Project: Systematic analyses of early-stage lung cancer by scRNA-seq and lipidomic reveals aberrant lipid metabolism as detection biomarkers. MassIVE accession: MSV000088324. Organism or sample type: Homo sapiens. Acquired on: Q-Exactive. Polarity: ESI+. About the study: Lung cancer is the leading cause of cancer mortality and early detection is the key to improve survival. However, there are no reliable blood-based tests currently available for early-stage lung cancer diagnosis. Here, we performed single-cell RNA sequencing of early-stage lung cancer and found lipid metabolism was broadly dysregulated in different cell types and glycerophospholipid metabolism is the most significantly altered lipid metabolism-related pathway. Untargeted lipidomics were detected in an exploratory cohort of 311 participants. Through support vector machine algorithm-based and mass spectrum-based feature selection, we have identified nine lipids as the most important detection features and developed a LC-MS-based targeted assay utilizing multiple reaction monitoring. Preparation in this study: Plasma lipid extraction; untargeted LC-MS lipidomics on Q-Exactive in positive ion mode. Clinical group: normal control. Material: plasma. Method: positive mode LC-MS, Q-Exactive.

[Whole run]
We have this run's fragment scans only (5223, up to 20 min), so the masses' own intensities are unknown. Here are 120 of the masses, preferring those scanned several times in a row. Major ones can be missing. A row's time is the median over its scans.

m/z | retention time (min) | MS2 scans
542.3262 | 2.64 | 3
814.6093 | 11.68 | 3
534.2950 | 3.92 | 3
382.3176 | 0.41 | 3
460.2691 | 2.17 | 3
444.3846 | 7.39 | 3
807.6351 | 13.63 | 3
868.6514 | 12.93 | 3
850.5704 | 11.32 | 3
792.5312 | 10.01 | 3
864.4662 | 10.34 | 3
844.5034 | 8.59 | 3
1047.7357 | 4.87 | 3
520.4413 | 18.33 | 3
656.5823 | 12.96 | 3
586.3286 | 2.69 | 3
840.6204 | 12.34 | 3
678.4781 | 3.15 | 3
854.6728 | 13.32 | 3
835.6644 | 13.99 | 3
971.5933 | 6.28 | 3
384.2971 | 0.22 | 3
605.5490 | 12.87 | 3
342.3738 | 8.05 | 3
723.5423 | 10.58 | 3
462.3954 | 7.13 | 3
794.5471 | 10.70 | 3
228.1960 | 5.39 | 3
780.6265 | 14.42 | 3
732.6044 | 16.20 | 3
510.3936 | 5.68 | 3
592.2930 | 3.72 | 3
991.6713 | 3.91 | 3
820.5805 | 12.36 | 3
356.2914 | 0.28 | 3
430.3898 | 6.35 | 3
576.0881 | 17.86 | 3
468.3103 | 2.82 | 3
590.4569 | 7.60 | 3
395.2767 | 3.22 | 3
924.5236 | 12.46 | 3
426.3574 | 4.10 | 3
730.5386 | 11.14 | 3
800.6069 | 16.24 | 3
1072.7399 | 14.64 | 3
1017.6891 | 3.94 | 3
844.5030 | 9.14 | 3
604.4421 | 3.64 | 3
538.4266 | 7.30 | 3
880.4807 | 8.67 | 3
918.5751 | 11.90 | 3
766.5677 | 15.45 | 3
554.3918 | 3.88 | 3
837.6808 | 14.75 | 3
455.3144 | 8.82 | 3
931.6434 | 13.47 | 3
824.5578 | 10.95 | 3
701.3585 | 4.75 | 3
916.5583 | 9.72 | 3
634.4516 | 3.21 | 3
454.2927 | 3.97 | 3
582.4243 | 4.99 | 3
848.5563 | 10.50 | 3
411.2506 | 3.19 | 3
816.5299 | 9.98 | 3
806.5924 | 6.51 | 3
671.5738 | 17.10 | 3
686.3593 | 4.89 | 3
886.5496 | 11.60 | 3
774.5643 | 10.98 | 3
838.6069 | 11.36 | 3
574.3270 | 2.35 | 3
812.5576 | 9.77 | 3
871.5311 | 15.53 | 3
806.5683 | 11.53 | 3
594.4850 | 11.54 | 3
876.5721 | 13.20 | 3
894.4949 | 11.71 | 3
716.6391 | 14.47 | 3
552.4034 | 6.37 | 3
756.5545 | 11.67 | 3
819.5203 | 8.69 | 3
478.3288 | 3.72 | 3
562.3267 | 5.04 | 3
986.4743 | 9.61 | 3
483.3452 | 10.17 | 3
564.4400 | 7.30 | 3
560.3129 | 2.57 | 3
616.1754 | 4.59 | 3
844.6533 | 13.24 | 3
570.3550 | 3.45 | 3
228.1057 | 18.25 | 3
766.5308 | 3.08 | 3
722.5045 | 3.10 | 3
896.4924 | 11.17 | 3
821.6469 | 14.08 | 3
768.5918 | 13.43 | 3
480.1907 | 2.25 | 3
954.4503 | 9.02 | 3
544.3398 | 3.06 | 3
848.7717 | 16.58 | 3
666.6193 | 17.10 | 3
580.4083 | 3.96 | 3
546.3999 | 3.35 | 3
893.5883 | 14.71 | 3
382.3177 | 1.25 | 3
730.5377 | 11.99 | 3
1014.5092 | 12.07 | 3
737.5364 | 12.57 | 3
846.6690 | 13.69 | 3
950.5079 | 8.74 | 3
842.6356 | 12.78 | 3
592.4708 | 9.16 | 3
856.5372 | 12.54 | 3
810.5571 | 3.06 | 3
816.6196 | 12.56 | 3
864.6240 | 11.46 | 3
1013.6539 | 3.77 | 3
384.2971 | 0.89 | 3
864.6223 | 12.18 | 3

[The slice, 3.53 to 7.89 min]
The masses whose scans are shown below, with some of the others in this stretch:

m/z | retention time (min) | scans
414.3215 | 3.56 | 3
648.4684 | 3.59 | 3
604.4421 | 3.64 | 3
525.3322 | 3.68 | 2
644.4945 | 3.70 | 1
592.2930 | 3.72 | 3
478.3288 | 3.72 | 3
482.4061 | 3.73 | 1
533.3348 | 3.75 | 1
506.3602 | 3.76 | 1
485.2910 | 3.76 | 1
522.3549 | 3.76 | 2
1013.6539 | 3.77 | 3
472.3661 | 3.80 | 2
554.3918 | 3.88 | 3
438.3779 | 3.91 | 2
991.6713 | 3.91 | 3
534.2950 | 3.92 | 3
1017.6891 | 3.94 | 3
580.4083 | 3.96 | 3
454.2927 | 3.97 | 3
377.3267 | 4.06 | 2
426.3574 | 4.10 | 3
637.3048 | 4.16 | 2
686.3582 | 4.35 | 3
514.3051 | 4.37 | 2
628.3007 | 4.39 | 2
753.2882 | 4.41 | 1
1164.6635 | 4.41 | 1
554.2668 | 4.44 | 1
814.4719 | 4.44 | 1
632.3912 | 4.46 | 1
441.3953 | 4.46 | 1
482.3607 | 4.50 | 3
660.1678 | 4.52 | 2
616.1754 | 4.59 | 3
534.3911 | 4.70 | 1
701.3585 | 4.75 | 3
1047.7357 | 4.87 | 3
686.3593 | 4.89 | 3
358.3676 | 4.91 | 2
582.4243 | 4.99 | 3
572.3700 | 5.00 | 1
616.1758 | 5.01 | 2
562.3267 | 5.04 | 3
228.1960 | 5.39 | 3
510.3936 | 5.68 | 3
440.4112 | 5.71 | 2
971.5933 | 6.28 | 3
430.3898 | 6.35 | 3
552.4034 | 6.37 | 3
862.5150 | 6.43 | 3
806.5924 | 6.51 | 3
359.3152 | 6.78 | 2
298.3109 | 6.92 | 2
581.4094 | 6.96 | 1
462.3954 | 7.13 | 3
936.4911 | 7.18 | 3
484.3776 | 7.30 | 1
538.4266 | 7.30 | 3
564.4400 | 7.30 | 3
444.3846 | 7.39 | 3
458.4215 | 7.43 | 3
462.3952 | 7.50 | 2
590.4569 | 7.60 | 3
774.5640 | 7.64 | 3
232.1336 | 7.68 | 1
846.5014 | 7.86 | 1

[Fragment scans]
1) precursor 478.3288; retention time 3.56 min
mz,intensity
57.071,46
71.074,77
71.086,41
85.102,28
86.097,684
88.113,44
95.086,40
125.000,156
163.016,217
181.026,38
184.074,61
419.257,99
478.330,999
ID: Likely the lipid LPC 16:0 (C24H50NO7P, [M+H-H2O]+).
Fragment ions:
- 57.071 C4H9+
- 71.086 C5H11+
- 85.102 C6H13+
- 86.097 C5H12N+
- 88.113 C5H14N+
- 95.086 C7H11+
- 125.000 C2H6O4P+
- 163.016 C5H8O4P+
- 181.026 C5H10O5P+
- 419.257 C21H40O6P+ (C3H9N lost)
- 478.330 C24H49NO6P+ (precursor)

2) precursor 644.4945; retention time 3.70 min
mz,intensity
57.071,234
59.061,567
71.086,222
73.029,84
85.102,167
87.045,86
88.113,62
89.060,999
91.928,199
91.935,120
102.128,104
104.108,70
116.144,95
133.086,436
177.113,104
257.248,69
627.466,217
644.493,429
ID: Ion C32H70NO11+, likely [M+NH4]+ of C32H66O11; structure open. Likely class: Organooxygen compounds.
Fragment ions:
- 57.071 C4H9+
- 71.086 C5H11+
- 73.029 C3H5O2+
- 85.102 C6H13+
- 87.045 C4H7O2+
- 89.060 C4H9O2+
- 133.086 C6H13O3+
- 177.113 C8H17O4+
- 257.248 C16H33O2+
- 627.466 C32H67O11+ (NH3 lost)
- 644.493 C32H70NO11+ (precursor)
Candidates for C32H66O11 [M+NH4]+, with the chance of each:
- CCCCCCCCCCCCOCCOCCOCCOCCOCCOCCOCCOCCOCCOCCO: 0.45
- CCCCCCCCCCCCC(O)COCCOCCOCCOCCOCCOCCOCCOCCOCCO: 0.04
- none of these: 0.51

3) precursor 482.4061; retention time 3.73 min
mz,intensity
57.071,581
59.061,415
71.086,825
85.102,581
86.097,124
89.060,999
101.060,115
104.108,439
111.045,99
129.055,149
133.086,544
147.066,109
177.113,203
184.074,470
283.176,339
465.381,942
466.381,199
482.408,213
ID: Neutral losses: NH3 to 465.381. Low-mass fragments fit 104.108 C5H14NO+, 89.060 C4H9O2+, 86.097 C5H12N+, 85.102 C6H13+, 71.086 C5H11+, 59.061 C2H7N2+, 57.071 C4H9+. Possible markers: 104.108 (choline), 89.060 (polyethylene glycol unit).

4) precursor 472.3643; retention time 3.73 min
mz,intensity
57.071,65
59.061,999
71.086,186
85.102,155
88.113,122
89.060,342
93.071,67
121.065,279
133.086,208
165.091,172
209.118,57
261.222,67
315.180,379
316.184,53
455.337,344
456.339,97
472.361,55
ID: Ion C26H50NO6+, likely [M+NH4]+ of C26H46O6; structure open.
Fragment ions:
- 57.071 C4H9+
- 71.086 C5H11+
- 85.102 C6H13+
- 93.071 C7H9+
- 121.065 C8H9O+
- 165.091 C10H13O2+
- 209.118 C12H17O3+
- 315.180 C16H27O6+
- 455.337 C26H47O6+ (NH3 lost)
- 472.361 C26H50NO6+ (precursor)

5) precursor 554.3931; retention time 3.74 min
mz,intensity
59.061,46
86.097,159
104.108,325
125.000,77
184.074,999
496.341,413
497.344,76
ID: Ion C26H57N3O7P+, likely [M+NH4]+ of C26H53N2O7P; structure open.
Fragment ions:
- 59.061 C2H7N2+
- 86.097 C5H12N+
- 104.108 C5H14NO+
- 496.341 C24H51NO7P+ (C2H6N2 lost)

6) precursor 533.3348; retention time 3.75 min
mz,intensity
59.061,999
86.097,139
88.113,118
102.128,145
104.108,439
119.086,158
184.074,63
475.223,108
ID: Candidate ion formulas, none certain: C26H50N2O7P+ 0.11. Low-mass fragments fit 119.086 C9H11+, 104.108 C5H14NO+, 102.128 C6H16N+, 88.113 C5H14N+, 86.097 C5H12N+, 59.061 C2H7N2+. Possible markers: 104.108 (choline).

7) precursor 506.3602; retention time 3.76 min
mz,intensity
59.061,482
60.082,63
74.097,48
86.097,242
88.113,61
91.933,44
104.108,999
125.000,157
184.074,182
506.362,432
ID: Likely the lipid LPC O-18:2 (C26H52NO6P, [M+H]+).
Fragment ions:
- 60.082 C3H10N+
- 74.097 C4H12N+
- 86.097 C5H12N+
- 88.113 C5H14N+
- 104.108 C5H14NO+
- 125.000 C2H6O4P+
- 506.362 C26H53NO6P+ (precursor)

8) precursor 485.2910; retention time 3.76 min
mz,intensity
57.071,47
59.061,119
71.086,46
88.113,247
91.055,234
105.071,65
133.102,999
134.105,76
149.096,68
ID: [M+H]+ of C29H40O6, probably CCCc1ccc(C2OC(C(O)CO)C3OC(c4ccc(CCC)cc4)OC(CCC)C3O2)cc1. Likely class: Benzene and substituted derivatives.
Fragment ions:
- 57.071 C4H9+
- 71.086 C5H11+
- 91.055 C7H7+ benzyl/tropylium
- 105.071 C8H9+
- 133.102 C10H13+
- 149.096 C10H13O+
Candidates for C29H40O6 [M+H]+, with the chance of each:
- CCCc1ccc(C2OC(C(O)CO)C3OC(c4ccc(CCC)cc4)OC(CCC)C3O2)cc1: 0.76
- none of these: 0.24

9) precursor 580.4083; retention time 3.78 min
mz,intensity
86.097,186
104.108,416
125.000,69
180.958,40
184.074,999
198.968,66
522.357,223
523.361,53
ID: Tentative composition C28H59N3O7P+.
Fragment ions:
- 86.097 C5H12N+
- 104.108 C5H14NO+
- 522.357 C26H53NO7P+ (C2H6N2 lost)

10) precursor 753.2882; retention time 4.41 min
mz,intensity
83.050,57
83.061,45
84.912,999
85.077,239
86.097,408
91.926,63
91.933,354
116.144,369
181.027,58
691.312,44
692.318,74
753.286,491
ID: Low-mass fragments fit 116.144 C7H18N+, 86.097 C5H12N+, 85.077 C4H9N2+. Possible markers: 86.097 (leucine or isoleucine immonium).

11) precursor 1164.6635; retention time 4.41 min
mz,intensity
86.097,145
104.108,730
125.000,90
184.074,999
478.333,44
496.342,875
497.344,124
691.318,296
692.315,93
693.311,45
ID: Low-mass fragments fit 104.108 C5H14NO+, 86.097 C5H12N+. Possible markers: 104.108 (choline).

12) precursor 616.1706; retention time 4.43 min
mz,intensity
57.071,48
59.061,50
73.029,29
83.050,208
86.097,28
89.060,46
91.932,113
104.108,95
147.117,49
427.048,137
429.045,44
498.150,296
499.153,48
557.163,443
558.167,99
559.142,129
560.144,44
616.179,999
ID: Low-mass fragments fit 147.117 C11H15+, 104.108 C5H14NO+, 89.060 C4H9O2+, 86.097 C5H12N+, 73.029 C3H5O2+, 59.061 C2H7N2+, 57.071 C4H9+. Possible markers: 104.108 (choline).

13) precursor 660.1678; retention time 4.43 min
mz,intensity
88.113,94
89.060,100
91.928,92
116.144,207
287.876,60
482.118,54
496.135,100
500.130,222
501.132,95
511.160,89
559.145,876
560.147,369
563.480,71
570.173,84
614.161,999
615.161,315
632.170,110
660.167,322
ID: Candidate ion formulas, none certain: C29H30N3O15+ 0.11. Low-mass fragments fit 116.144 C7H18N+, 89.060 C4H9O2+, 88.113 C5H14N+.

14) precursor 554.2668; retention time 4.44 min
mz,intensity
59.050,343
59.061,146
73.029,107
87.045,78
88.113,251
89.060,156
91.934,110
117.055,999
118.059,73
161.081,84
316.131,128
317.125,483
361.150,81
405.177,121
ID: Low-mass fragments fit 117.055 C5H9O3+, 89.060 C4H9O2+, 88.113 C5H14N+, 87.045 C4H7O2+, 73.029 C3H5O2+, 59.061 C2H7N2+, 59.050 C3H7O+. Possible markers: 89.060 (polyethylene glycol unit).

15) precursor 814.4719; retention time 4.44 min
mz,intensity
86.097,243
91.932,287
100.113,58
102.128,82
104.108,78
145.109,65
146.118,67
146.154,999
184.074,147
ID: Low-mass fragments fit 146.154 C8H20NO+, 104.108 C5H14NO+, 102.128 C6H16N+, 100.113 C6H14N+, 86.097 C5H12N+.

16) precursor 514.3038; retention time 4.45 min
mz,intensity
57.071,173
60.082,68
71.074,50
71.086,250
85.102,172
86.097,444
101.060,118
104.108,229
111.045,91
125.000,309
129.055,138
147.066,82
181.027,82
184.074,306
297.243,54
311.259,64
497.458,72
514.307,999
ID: Low-mass fragments fit 104.108 C5H14NO+, 86.097 C5H12N+, 85.102 C6H13+, 71.086 C5H11+, 60.082 C3H10N+, 57.071 C4H9+. Possible markers: 104.108 (choline).

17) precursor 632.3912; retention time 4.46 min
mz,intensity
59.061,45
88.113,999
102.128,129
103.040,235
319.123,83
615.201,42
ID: Low-mass fragments fit 103.040 C4H7O3+, 102.128 C6H16N+, 88.113 C5H14N+.

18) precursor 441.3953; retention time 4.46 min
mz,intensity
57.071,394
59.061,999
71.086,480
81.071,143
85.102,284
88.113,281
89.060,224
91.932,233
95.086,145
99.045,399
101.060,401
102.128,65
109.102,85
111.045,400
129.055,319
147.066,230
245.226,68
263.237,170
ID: Ion C27H53O4+, likely [M+H]+ of C27H52O4; structure open. Likely class: Fatty Acyls.
Fragment ions:
- 57.071 C4H9+
- 71.086 C5H11+
- 81.071 C6H9+
- 85.102 C6H13+
- 95.086 C7H11+
- 99.045 C5H7O2+
- 101.060 C5H9O2+
- 109.102 C8H13+
- 111.045 C6H7O2+
- 129.055 C6H9O3+
- 147.066 C6H11O4+

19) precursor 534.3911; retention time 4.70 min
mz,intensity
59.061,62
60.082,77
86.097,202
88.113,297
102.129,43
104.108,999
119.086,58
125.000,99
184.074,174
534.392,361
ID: The ion is C28H57NO6P+. Likely class: Glycerophospholipids.
Fragment ions:
- 60.082 C3H10N+
- 86.097 C5H12N+
- 88.113 C5H14N+
- 102.129 C6H16N+
- 104.108 C5H14NO+
- 119.086 C9H11+
- 125.000 C2H6O4P+
- 534.392 C28H57NO6P+ (precursor)

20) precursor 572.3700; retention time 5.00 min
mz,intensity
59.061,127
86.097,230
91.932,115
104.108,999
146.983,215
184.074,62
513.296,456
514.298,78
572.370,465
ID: Ion C28H56NNaO7P+, likely [M+Na]+ of C28H56NO7P; structure open. Likely class: Glycerophospholipids.
Fragment ions:
- 86.097 C5H12N+
- 104.108 C5H14NO+
- 146.983 C2H5NaO4P+
- 513.296 C25H47NaO7P+ (C3H9N lost)
- 572.370 C28H56NNaO7P+ (precursor)

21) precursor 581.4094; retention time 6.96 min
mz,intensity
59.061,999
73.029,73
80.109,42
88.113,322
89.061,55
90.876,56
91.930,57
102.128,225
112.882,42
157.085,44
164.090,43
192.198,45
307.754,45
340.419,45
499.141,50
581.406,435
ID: Low-mass fragments fit 102.128 C6H16N+, 89.061 C4H9O2+, 88.113 C5H14N+, 73.029 C3H5O2+, 59.061 C2H7N2+.

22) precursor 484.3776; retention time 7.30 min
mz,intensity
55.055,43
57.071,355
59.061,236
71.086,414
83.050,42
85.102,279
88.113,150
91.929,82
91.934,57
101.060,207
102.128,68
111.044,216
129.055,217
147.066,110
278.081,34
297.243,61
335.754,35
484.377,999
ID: The ion is C29H51NNaO3+. Another ion of the same compound would help confirm this.
Fragment ions:
- 55.055 C4H7+
- 57.071 C4H9+
- 71.086 C5H11+
- 83.050 C5H7O+
- 85.102 C6H13+
- 88.113 C5H14N+
- 101.060 C5H9O2+
- 102.128 C6H16N+
- 111.044 C6H7O2+
- 129.055 C6H9O3+
- 484.377 C29H51NNaO3+ (precursor)

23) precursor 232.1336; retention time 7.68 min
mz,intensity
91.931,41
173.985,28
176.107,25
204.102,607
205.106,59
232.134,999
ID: The ion is C14H18NO2+.
Fragment ions:
- 176.107 C11H14NO+ (C3H4O lost)
- 204.102 C12H14NO2+ (C2H4 lost)
- 232.134 C14H18NO2+ (precursor)

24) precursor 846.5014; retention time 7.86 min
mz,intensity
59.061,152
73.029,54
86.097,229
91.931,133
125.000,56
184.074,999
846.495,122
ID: Low-mass fragments fit 86.097 C5H12N+, 73.029 C3H5O2+, 59.061 C2H7N2+.

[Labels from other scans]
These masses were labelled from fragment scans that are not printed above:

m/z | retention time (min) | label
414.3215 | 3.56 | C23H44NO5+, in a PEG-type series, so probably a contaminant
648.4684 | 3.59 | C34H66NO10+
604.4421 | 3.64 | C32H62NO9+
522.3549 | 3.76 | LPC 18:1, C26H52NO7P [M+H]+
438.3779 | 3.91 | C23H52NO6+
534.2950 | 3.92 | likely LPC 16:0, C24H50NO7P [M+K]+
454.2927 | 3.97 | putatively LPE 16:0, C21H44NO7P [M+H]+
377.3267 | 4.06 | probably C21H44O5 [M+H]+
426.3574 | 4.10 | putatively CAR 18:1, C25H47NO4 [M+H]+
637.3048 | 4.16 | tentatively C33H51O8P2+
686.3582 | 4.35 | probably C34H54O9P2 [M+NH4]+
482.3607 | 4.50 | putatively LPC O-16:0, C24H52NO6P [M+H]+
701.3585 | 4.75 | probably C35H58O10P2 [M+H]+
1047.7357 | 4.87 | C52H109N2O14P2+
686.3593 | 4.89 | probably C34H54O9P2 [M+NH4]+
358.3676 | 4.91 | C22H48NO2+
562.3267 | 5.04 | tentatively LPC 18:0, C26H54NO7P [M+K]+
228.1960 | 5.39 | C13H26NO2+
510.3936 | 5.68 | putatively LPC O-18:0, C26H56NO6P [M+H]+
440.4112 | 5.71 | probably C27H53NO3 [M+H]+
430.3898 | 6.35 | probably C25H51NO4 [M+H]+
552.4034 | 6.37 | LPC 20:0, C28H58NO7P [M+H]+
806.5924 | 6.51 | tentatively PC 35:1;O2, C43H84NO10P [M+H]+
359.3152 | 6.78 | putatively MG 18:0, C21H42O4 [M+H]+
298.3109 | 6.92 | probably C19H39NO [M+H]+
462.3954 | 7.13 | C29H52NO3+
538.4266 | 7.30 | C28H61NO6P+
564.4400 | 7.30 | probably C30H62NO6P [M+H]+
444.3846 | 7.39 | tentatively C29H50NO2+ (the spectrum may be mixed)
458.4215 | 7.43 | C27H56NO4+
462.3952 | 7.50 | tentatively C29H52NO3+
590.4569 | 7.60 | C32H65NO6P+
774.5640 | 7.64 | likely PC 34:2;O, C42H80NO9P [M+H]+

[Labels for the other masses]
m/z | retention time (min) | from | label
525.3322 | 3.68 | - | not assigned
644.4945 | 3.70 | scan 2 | probably C32H66O11 [M+NH4]+
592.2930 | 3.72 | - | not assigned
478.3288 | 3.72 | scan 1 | likely LPC 16:0, C24H50NO7P [M+H-H2O]+
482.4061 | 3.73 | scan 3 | not assigned
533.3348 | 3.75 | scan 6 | not assigned
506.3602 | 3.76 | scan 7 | likely LPC O-18:2, C26H52NO6P [M+H]+
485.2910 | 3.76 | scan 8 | likely CCCc1ccc(C2OC(C(O)CO)C3OC(c4ccc(CCC)cc4)OC(CCC)C3O2)cc1, C29H40O6 [M+H]+
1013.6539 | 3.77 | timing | probably [2M+Na]+ of the molecule that gives 478.3288 (likely LPC 16:0)
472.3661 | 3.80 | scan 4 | probably C26H46O6 [M+NH4]+
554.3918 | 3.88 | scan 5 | probably C26H53N2O7P [M+NH4]+
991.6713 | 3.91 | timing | probably [2M+H]+ of the molecule that gives 534.2950 (likely LPC 16:0)
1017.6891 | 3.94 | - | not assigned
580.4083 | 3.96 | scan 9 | tentatively C28H59N3O7P+
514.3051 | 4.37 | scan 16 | not assigned
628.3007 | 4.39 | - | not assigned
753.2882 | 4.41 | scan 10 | not assigned
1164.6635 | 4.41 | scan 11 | not assigned
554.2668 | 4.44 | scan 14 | not assigned
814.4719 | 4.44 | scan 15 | not assigned
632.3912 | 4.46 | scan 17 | not assigned
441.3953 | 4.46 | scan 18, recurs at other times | probably C27H52O4 [M+H]+ (perhaps background, or a peak's tail)
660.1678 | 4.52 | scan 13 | not assigned
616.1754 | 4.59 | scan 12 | not assigned
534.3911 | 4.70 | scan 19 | C28H57NO6P+
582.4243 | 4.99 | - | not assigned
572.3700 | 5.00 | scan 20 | probably C28H56NO7P [M+Na]+
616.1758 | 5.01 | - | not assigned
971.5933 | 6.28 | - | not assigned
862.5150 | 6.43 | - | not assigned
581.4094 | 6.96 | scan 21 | not assigned
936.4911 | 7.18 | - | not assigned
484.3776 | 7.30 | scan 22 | probably C29H51NNaO3+
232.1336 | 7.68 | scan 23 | C14H18NO2+
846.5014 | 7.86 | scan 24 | not assigned

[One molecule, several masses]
- At 3.72 min, 2 masses probably come from one molecule, likely LPC 16:0 (C24H50NO7P): 478.3288 [M+H-H2O]+ and 1013.6539 [2M+Na]+.
- At 3.92 min, 2 masses probably come from one molecule, likely LPC 16:0 (C24H50NO7P): 534.2950 [M+K]+ and 991.6713 [2M+H]+.